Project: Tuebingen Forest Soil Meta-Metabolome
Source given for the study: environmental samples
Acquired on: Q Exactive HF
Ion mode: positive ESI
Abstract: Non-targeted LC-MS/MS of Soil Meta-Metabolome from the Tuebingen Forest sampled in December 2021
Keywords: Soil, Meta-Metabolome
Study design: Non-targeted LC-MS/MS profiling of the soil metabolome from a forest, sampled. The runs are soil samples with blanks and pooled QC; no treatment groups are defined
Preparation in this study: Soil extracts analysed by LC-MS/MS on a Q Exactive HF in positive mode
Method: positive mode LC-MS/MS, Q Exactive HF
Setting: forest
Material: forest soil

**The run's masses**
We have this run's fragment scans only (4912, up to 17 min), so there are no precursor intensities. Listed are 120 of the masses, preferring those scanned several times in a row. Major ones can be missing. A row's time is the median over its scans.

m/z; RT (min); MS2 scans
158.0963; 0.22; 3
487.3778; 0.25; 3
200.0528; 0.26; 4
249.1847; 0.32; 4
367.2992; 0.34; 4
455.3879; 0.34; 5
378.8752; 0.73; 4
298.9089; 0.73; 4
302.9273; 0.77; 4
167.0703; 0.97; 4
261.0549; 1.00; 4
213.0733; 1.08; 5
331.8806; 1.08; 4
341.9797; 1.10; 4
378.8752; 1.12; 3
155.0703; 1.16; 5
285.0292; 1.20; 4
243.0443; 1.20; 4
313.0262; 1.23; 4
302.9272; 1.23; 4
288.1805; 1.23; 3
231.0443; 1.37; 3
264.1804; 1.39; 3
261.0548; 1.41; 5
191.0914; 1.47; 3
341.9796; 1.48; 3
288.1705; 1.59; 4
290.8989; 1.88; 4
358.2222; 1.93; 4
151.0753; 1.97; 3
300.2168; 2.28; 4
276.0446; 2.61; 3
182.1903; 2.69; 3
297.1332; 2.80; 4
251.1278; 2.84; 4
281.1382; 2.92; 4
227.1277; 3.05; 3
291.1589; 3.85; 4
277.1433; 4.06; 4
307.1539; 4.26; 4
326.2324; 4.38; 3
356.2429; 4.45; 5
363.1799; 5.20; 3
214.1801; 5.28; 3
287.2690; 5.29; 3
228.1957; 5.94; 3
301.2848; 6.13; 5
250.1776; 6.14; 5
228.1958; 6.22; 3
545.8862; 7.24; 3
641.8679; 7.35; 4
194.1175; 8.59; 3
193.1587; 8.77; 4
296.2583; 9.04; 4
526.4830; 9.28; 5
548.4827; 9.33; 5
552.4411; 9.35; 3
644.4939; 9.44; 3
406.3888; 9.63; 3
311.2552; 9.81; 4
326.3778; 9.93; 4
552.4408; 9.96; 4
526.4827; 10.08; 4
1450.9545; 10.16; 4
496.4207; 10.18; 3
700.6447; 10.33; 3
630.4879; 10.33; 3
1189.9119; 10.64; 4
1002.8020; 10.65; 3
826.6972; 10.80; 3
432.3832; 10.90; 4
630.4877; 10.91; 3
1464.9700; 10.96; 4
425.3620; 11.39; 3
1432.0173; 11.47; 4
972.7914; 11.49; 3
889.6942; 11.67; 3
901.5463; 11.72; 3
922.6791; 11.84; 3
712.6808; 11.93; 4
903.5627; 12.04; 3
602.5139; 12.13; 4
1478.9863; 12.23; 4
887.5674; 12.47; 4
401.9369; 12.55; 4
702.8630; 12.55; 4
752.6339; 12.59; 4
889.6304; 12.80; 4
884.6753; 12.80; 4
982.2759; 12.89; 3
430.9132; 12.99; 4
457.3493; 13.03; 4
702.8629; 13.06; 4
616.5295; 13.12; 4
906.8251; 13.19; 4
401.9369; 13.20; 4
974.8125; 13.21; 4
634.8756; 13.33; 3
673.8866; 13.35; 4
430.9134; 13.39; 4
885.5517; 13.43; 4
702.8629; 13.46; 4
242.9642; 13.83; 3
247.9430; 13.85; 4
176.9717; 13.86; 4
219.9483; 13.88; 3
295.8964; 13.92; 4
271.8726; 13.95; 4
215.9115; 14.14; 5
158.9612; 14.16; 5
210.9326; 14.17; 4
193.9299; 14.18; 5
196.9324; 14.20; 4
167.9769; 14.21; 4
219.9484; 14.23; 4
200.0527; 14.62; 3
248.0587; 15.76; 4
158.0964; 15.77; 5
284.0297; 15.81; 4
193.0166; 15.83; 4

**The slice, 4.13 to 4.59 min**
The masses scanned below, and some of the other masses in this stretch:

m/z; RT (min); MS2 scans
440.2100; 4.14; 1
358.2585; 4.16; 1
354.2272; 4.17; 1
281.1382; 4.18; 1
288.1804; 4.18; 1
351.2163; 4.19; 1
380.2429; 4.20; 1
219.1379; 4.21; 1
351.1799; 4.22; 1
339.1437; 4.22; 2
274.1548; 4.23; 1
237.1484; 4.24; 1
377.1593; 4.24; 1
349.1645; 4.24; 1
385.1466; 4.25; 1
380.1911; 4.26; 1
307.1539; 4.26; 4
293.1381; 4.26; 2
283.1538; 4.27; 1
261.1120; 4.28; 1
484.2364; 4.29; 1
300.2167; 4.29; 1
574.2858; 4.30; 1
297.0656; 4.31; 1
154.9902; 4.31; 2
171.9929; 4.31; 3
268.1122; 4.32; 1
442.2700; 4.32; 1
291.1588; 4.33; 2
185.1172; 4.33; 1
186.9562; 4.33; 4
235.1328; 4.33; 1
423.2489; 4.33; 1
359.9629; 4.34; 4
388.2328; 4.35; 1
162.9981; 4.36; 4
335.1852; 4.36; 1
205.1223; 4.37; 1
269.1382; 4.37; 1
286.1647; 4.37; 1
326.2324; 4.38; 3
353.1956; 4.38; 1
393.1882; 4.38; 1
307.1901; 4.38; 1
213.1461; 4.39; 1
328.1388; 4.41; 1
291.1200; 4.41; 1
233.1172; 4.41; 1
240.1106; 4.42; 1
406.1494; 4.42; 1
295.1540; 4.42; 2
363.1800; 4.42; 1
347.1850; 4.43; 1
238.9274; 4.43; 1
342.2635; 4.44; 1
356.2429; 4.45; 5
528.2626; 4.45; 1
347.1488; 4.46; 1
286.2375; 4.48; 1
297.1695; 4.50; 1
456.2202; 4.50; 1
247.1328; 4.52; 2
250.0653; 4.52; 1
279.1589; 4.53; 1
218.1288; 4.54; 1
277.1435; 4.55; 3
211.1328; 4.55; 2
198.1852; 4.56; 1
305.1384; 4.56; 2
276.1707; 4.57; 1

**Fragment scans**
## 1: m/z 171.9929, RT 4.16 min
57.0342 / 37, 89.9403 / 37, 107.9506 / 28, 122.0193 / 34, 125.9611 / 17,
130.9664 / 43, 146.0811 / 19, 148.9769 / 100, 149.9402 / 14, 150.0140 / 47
No formula scored well. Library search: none.

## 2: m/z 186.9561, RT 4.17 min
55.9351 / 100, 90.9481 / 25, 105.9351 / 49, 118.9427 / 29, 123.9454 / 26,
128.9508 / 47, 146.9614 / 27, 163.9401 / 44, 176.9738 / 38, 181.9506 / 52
Likely inorganic or metal-containing ion. (p = 0.80)

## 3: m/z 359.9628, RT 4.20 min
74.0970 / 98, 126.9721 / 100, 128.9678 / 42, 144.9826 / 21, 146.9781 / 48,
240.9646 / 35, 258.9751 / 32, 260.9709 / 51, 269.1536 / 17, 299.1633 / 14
Likely inorganic or metal-containing ion. (p = 0.80)

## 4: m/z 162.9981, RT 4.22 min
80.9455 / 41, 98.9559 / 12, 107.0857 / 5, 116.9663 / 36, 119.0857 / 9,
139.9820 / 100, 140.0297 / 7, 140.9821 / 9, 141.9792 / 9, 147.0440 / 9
Likely inorganic or metal-containing ion. (p = 0.80)

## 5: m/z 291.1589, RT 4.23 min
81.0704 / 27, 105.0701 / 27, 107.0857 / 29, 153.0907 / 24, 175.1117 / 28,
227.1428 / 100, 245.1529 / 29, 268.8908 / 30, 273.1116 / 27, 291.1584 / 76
C17H23O4+; most likely C17H22O4 as [M+H]+. No structure assigned. (p = 0.72).
Peaks:
  291.1584: C17H23O4+ (precursor)
  227.1428: C16H19O+
  175.1117: C12H15O+
  153.0907: C9H13O2+
  107.0857: C8H11+
  105.0701: C8H9+
  81.0704: C6H9+

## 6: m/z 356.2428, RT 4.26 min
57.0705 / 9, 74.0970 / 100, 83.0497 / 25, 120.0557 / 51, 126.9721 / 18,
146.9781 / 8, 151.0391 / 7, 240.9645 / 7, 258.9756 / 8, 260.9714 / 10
Best ion formula, uncertain: C19H34NO5+. (p = 0.77).
Peaks:
  151.0391: C8H7O3+
  83.0497: C5H7O+
  57.0705: C4H9+

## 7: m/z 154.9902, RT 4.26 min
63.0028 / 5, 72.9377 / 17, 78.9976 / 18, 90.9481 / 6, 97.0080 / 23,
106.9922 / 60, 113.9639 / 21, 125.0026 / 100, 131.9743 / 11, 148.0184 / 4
Reads as iron adduct ion (FeC4H7N2O+). A better scan would help confirm this. (p = 0.89)

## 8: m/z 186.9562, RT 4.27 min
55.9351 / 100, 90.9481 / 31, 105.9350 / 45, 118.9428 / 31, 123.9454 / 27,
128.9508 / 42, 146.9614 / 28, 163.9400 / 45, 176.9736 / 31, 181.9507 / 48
Likely inorganic or metal-containing ion. (p = 0.80)

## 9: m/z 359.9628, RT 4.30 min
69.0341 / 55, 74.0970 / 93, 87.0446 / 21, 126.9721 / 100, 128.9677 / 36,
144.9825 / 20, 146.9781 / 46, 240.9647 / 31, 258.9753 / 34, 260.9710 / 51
Likely inorganic or metal-containing ion. (p = 0.80)

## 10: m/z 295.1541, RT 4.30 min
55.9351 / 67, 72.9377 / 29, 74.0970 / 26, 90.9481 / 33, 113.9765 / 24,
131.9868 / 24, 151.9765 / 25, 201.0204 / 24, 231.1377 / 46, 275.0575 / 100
C16H23O5+; most likely C16H22O5 as [M+H]+. No structure assigned. Some main peaks are unassigned, so the spectrum may be mixed.

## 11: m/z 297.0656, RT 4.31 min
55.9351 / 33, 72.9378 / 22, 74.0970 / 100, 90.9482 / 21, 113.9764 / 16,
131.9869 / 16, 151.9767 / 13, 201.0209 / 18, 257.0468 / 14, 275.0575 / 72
By mass alone: 74.0970 C4H12N+. No formula scored well. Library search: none.

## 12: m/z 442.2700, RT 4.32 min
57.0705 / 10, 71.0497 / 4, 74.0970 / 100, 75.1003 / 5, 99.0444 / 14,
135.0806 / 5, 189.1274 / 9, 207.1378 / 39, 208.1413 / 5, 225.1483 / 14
By mass alone: 135.0806 C9H11O+, 99.0444 C5H7O2+, 74.0970 C4H12N+. Candidate ion formulas, none certain: C25H36N3O4+ 0.45. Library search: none.

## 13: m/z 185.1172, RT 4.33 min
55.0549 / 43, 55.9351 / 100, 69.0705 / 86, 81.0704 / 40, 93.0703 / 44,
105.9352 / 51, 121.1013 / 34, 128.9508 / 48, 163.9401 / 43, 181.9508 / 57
Best ion formula, uncertain: C10H17O3+. Some main peaks are unassigned, so the spectrum may be mixed.

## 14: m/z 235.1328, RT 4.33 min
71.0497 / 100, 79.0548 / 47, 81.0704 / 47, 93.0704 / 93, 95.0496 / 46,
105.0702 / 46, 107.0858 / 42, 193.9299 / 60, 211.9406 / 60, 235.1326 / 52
C14H19O3+; most likely C14H18O3 as [M+H]+. No structure assigned. (p = 0.79).
Peaks:
  235.1326: C14H19O3+ (precursor)
  107.0858: C8H11+
  105.0702: C8H9+
  95.0496: C6H7O+
  93.0704: C7H9+
  81.0704: C6H9+
  79.0548: C6H7+
  71.0497: C4H7O+

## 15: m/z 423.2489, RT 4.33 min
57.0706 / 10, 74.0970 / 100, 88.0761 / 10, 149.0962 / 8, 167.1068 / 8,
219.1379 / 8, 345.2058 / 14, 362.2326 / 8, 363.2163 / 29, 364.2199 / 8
By mass alone: 149.0962 C10H13O+, 88.0761 C4H10NO+, 74.0970 C4H12N+. Candidate ion formulas, none certain: C22H35N2O6+ 0.45. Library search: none.

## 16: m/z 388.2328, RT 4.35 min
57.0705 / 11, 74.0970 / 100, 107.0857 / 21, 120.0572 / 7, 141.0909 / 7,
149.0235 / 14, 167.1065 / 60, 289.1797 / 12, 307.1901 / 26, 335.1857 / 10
Best ion formula, uncertain: C19H34NO7+. (p = 0.79).
Peaks:
  335.1857: C19H27O5+
  307.1901: C18H27O4+
  289.1797: C18H25O3+
  167.1065: C10H15O2+
  149.0235: C8H5O3+
  141.0909: C8H13O2+
  107.0857: C8H11+
  57.0705: C4H9+

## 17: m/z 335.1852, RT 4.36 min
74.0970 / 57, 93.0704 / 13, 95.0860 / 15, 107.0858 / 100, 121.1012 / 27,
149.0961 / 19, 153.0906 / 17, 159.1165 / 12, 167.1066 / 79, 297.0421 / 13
Composition C19H27O5+; not identified further. (p = 0.98).
Peaks:
  167.1066: C10H15O2+
  159.1165: C12H15+
  153.0906: C9H13O2+
  149.0961: C10H13O+
  107.0858: C8H11+
  95.0860: C7H11+
  93.0704: C7H9+

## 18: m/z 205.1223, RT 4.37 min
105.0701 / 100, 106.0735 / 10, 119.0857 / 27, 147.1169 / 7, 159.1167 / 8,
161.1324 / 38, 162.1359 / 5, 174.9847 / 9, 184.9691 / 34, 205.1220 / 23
Composition C13H17O2+; not identified further. (p = 0.97).
Peaks:
  205.1220: C13H17O2+ (precursor)
  161.1324: C12H17+
  159.1167: C12H15+
  147.1169: C11H15+
  119.0857: C9H11+
  105.0701: C8H9+

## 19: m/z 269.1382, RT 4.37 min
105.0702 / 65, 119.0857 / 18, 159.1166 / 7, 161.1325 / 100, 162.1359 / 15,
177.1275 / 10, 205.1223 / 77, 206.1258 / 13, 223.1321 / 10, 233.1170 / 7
Composition C14H21O5+; not identified further. (p = 1.00).
Peaks:
  233.1170: C14H17O3+
  205.1223: C13H17O2+
  177.1275: C12H17O+
  161.1325: C12H17+
  159.1166: C12H15+
  119.0857: C9H11+
  105.0702: C8H9+

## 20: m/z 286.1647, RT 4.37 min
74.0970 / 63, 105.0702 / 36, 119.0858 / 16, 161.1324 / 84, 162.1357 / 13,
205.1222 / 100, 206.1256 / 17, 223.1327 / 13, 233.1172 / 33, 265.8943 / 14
Composition C14H24NO5+; not identified further. (p = 0.99).
Peaks:
  233.1172: C14H17O3+
  223.1327: C13H19O3+
  205.1222: C13H17O2+
  161.1324: C12H17+
  119.0858: C9H11+
  105.0702: C8H9+

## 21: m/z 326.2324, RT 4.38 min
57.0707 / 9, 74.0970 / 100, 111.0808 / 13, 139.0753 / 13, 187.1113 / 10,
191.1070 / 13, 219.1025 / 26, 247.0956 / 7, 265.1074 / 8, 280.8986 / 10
Composition C18H32NO4+; not identified further. (p = 0.97).
Peaks:
  139.0753: C8H11O2+
  111.0808: C7H11O+
  74.0970: C4H12N+
  57.0707: C4H9+

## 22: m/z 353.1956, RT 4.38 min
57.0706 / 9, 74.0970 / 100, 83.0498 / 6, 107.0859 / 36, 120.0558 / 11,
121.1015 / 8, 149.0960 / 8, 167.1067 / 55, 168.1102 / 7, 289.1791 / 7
C19H29O6+; most likely C19H28O6 as [M+H]+. No structure assigned.

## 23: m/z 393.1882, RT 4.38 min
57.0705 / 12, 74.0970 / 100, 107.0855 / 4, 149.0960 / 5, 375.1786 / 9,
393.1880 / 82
Best ion formula, uncertain: C19H30NaO7+. This ion alone may not settle the call. Some main peaks are unassigned, so the spectrum may be mixed.

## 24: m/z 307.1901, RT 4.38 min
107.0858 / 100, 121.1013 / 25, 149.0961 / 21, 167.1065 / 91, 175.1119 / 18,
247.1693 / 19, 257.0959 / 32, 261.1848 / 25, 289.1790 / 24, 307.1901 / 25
Composition C18H27O4+; not identified further. (p = 0.97).
Peaks:
  307.1901: C18H27O4+ (precursor)
  261.1848: C17H25O2+
  247.1693: C16H23O2+
  175.1119: C12H15O+
  167.1065: C10H15O2+
  149.0961: C10H13O+
  107.0858: C8H11+

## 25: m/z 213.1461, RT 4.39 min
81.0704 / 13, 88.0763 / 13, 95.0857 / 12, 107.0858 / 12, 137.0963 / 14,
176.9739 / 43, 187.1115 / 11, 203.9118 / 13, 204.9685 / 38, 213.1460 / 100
Composition C10H22NaO3+; not identified further. This ion alone may not settle the call.

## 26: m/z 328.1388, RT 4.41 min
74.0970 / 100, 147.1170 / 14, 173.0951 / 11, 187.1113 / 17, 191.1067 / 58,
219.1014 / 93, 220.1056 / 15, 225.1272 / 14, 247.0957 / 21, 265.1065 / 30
Best ion formula, uncertain: C15H22NO7+. (p = 0.90).
Peaks:
  219.1014: C13H15O3+
  191.1067: C12H15O2+
  187.1113: C13H15O+
  147.1170: C11H15+
  74.0970: C4H12N+

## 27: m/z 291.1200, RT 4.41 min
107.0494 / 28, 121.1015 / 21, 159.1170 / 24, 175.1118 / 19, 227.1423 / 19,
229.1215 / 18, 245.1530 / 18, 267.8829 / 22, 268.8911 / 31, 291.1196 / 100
C14H20NaO5+; most likely C14H20O5 as [M+Na]+. No structure assigned. This ion alone may not settle the call. (p = 0.90).
Peaks:
  291.1196: C14H20NaO5+ (precursor)
  175.1118: C12H15O+
  159.1170: C12H15+
  107.0494: C7H7O+

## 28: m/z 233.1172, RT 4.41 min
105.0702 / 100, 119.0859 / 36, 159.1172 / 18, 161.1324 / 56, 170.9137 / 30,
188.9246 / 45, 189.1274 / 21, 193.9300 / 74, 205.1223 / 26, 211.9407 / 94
Comes out with scan 27, and the two masses fit one molecule, C14H20O5, as [M+Na]+ there and [M+H-2H2O]+ here. The ion is then C14H17O3+.
Peaks:
  205.1223: C13H17O2+
  189.1274: C13H17O+
  161.1324: C12H17+
  159.1172: C12H15+
  119.0859: C9H11+
  105.0702: C8H9+

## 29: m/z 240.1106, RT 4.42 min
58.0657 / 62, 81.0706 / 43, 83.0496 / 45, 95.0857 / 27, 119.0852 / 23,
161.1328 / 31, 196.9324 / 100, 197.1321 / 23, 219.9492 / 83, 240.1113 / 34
By mass alone: 161.1328 C12H17+, 95.0857 C7H11+, 83.0496 C5H7O+. No formula scored well. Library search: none.

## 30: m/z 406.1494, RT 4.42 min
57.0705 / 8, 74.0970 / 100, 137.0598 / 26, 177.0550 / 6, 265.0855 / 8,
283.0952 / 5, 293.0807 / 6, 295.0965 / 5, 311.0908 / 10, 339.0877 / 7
Composition C20H24NO8+; not identified further. (p = 0.98).
Peaks:
  339.0877: C19H15O6+
  295.0965: C18H15O4+
  293.0807: C18H13O4+
  265.0855: C17H13O3+
  177.0550: C10H9O3+
  137.0598: C8H9O2+
  57.0705: C4H9+

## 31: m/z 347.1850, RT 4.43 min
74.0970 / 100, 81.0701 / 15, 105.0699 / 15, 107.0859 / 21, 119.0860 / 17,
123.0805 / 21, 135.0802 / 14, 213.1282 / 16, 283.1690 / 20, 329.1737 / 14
Composition C20H27O5+; not identified further. (p = 1.00).
Peaks:
  283.1690: C19H23O2+
  213.1282: C15H17O+
  135.0802: C9H11O+
  123.0805: C8H11O+
  119.0860: C9H11+
  107.0859: C8H11+
  105.0699: C8H9+
  81.0701: C6H9+

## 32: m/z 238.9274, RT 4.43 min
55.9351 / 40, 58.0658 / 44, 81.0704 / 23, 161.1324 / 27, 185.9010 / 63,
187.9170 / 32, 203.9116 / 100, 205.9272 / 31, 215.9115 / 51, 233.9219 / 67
Reads as iron adduct ion (FeC4H6NO5Cl+). (p = 0.74)

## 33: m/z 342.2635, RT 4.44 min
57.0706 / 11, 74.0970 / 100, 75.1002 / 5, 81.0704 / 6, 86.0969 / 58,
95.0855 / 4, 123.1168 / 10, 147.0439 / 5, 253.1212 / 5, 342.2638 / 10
Best ion formula, uncertain: C19H36NO4+. (p = 0.88).
Peaks:
  342.2638: C19H36NO4+ (precursor)
  147.0439: C9H7O2+
  123.1168: C9H15+
  95.0855: C7H11+
  86.0969: C5H12N+
  81.0704: C6H9+
  74.0970: C4H12N+
  57.0706: C4H9+

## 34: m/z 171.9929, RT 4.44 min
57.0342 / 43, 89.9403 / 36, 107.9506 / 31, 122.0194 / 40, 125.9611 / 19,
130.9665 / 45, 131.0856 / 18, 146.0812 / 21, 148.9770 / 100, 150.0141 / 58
No formula scored well. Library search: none.

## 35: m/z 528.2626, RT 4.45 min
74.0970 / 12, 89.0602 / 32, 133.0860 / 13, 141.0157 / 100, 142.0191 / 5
By mass alone: 89.0602 C4H9O2+, 74.0970 C4H12N+. Possible markers: 89.0602 (polyethylene glycol unit). No formula scored well. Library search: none.

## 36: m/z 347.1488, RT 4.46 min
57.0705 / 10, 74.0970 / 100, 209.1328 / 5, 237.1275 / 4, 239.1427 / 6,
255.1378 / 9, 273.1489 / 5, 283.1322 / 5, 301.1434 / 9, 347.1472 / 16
C19H23O6+; most likely C19H22O6 as [M+H]+. No structure assigned. Some main peaks are unassigned, so the spectrum may be mixed.

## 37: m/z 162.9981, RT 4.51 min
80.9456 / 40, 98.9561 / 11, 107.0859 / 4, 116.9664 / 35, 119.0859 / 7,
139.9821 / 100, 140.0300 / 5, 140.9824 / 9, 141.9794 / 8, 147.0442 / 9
Likely inorganic or metal-containing ion. (p = 0.80)

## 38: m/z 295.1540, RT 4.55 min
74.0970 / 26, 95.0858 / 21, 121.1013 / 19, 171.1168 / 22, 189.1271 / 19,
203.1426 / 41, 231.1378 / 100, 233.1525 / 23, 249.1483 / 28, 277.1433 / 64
Composition C16H23O5+; not identified further. This ion alone may not settle the call. (p = 0.97).
Peaks:
  277.1433: C16H21O4+
  249.1483: C15H21O3+
  231.1378: C15H19O2+
  203.1426: C14H19O+
  189.1271: C13H17O+
  171.1168: C13H15+
  95.0858: C7H11+

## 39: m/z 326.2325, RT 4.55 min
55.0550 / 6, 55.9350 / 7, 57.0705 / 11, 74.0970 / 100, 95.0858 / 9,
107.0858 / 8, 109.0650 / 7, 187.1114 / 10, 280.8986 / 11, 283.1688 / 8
Composition C18H32NO4+; not identified further. (p = 0.97).
Peaks:
  109.0650: C7H9O+
  107.0858: C8H11+
  95.0858: C7H11+
  57.0705: C4H9+
  55.0550: C4H7+

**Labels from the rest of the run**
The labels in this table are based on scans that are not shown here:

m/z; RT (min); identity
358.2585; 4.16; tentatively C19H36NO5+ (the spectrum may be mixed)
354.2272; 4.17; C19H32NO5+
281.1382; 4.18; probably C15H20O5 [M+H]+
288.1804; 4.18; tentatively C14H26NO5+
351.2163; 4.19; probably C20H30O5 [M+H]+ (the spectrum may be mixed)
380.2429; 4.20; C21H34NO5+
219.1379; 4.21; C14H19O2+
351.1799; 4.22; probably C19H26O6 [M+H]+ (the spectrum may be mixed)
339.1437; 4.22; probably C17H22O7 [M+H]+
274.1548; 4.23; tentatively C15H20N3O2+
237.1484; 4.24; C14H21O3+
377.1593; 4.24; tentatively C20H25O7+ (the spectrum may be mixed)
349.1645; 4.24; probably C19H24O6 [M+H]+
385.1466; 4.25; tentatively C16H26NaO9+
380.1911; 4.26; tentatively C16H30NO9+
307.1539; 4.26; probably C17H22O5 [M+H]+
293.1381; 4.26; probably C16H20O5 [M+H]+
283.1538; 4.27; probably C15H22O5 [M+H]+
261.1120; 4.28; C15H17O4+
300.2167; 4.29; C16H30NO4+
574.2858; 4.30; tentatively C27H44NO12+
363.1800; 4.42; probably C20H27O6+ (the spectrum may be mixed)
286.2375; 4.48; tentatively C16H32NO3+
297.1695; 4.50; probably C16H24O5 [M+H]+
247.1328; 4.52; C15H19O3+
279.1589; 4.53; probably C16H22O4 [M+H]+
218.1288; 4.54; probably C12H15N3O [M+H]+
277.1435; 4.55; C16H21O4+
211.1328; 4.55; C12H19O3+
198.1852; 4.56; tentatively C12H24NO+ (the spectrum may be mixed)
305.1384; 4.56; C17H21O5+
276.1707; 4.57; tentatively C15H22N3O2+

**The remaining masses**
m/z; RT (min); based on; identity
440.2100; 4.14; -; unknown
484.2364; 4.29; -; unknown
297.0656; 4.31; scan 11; unknown
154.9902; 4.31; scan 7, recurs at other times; probably an iron adduct ion (perhaps background, or a peak's tail)
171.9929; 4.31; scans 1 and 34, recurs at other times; unknown (perhaps background, or a peak's tail)
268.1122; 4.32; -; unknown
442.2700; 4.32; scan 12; unknown
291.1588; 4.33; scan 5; probably C17H22O4 [M+H]+
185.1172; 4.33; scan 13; tentatively C10H17O3+ (the spectrum may be mixed)
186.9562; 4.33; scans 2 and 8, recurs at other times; probably an inorganic or metal-containing ion (perhaps background, or a peak's tail)
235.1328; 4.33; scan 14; probably C14H18O3 [M+H]+
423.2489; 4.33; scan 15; unknown
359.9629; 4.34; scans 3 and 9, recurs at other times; probably an inorganic or metal-containing ion (perhaps background, or a peak's tail)
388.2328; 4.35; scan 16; tentatively C19H34NO7+
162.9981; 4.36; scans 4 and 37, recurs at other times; probably an inorganic or metal-containing ion (perhaps background, or a peak's tail)
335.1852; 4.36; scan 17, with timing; probably [M+H-H2O]+ of the molecule that gives 353.1956 (C19H28O6)
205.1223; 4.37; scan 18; C13H17O2+
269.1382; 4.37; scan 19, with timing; probably [M+H]+ of the molecule that gives 291.1200 (C14H20O5)
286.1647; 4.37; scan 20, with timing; probably [M+NH4]+ of the molecule that gives 291.1200 (C14H20O5)
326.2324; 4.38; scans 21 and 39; C18H32NO4+
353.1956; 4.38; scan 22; probably C19H28O6 [M+H]+
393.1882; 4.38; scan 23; tentatively C19H30NaO7+ (the spectrum may be mixed)
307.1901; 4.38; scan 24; C18H27O4+
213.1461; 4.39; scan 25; probably C10H22NaO3+
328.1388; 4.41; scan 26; tentatively C15H22NO7+
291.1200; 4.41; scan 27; probably C14H20O5 [M+Na]+
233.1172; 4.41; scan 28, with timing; probably [M+H-2H2O]+ of the molecule that gives 291.1200 (C14H20O5)
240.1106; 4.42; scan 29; unknown
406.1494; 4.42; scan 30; C20H24NO8+
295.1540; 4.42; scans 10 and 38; probably C16H22O5 [M+H]+ (the spectrum may be mixed)
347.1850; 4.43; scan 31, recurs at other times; C20H27O5+ (perhaps background, or a peak's tail)
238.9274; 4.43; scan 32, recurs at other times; probably an iron adduct ion (perhaps background, or a peak's tail)
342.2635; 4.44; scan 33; tentatively C19H36NO4+
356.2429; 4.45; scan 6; tentatively C19H34NO5+
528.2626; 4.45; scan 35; unknown
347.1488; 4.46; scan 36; probably C19H22O6 [M+H]+ (the spectrum may be mixed)
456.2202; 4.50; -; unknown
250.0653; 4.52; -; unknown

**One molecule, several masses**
- At 4.38 min, 2 masses probably come from one molecule, C19H28O6: 353.1956 [M+H]+ and 335.1852 [M+H-H2O]+.
- At 4.41 min, 4 masses probably come from one molecule, C14H20O5: 291.1200 [M+Na]+, 269.1382 [M+H]+, 286.1647 [M+NH4]+ and 233.1172 [M+H-2H2O]+.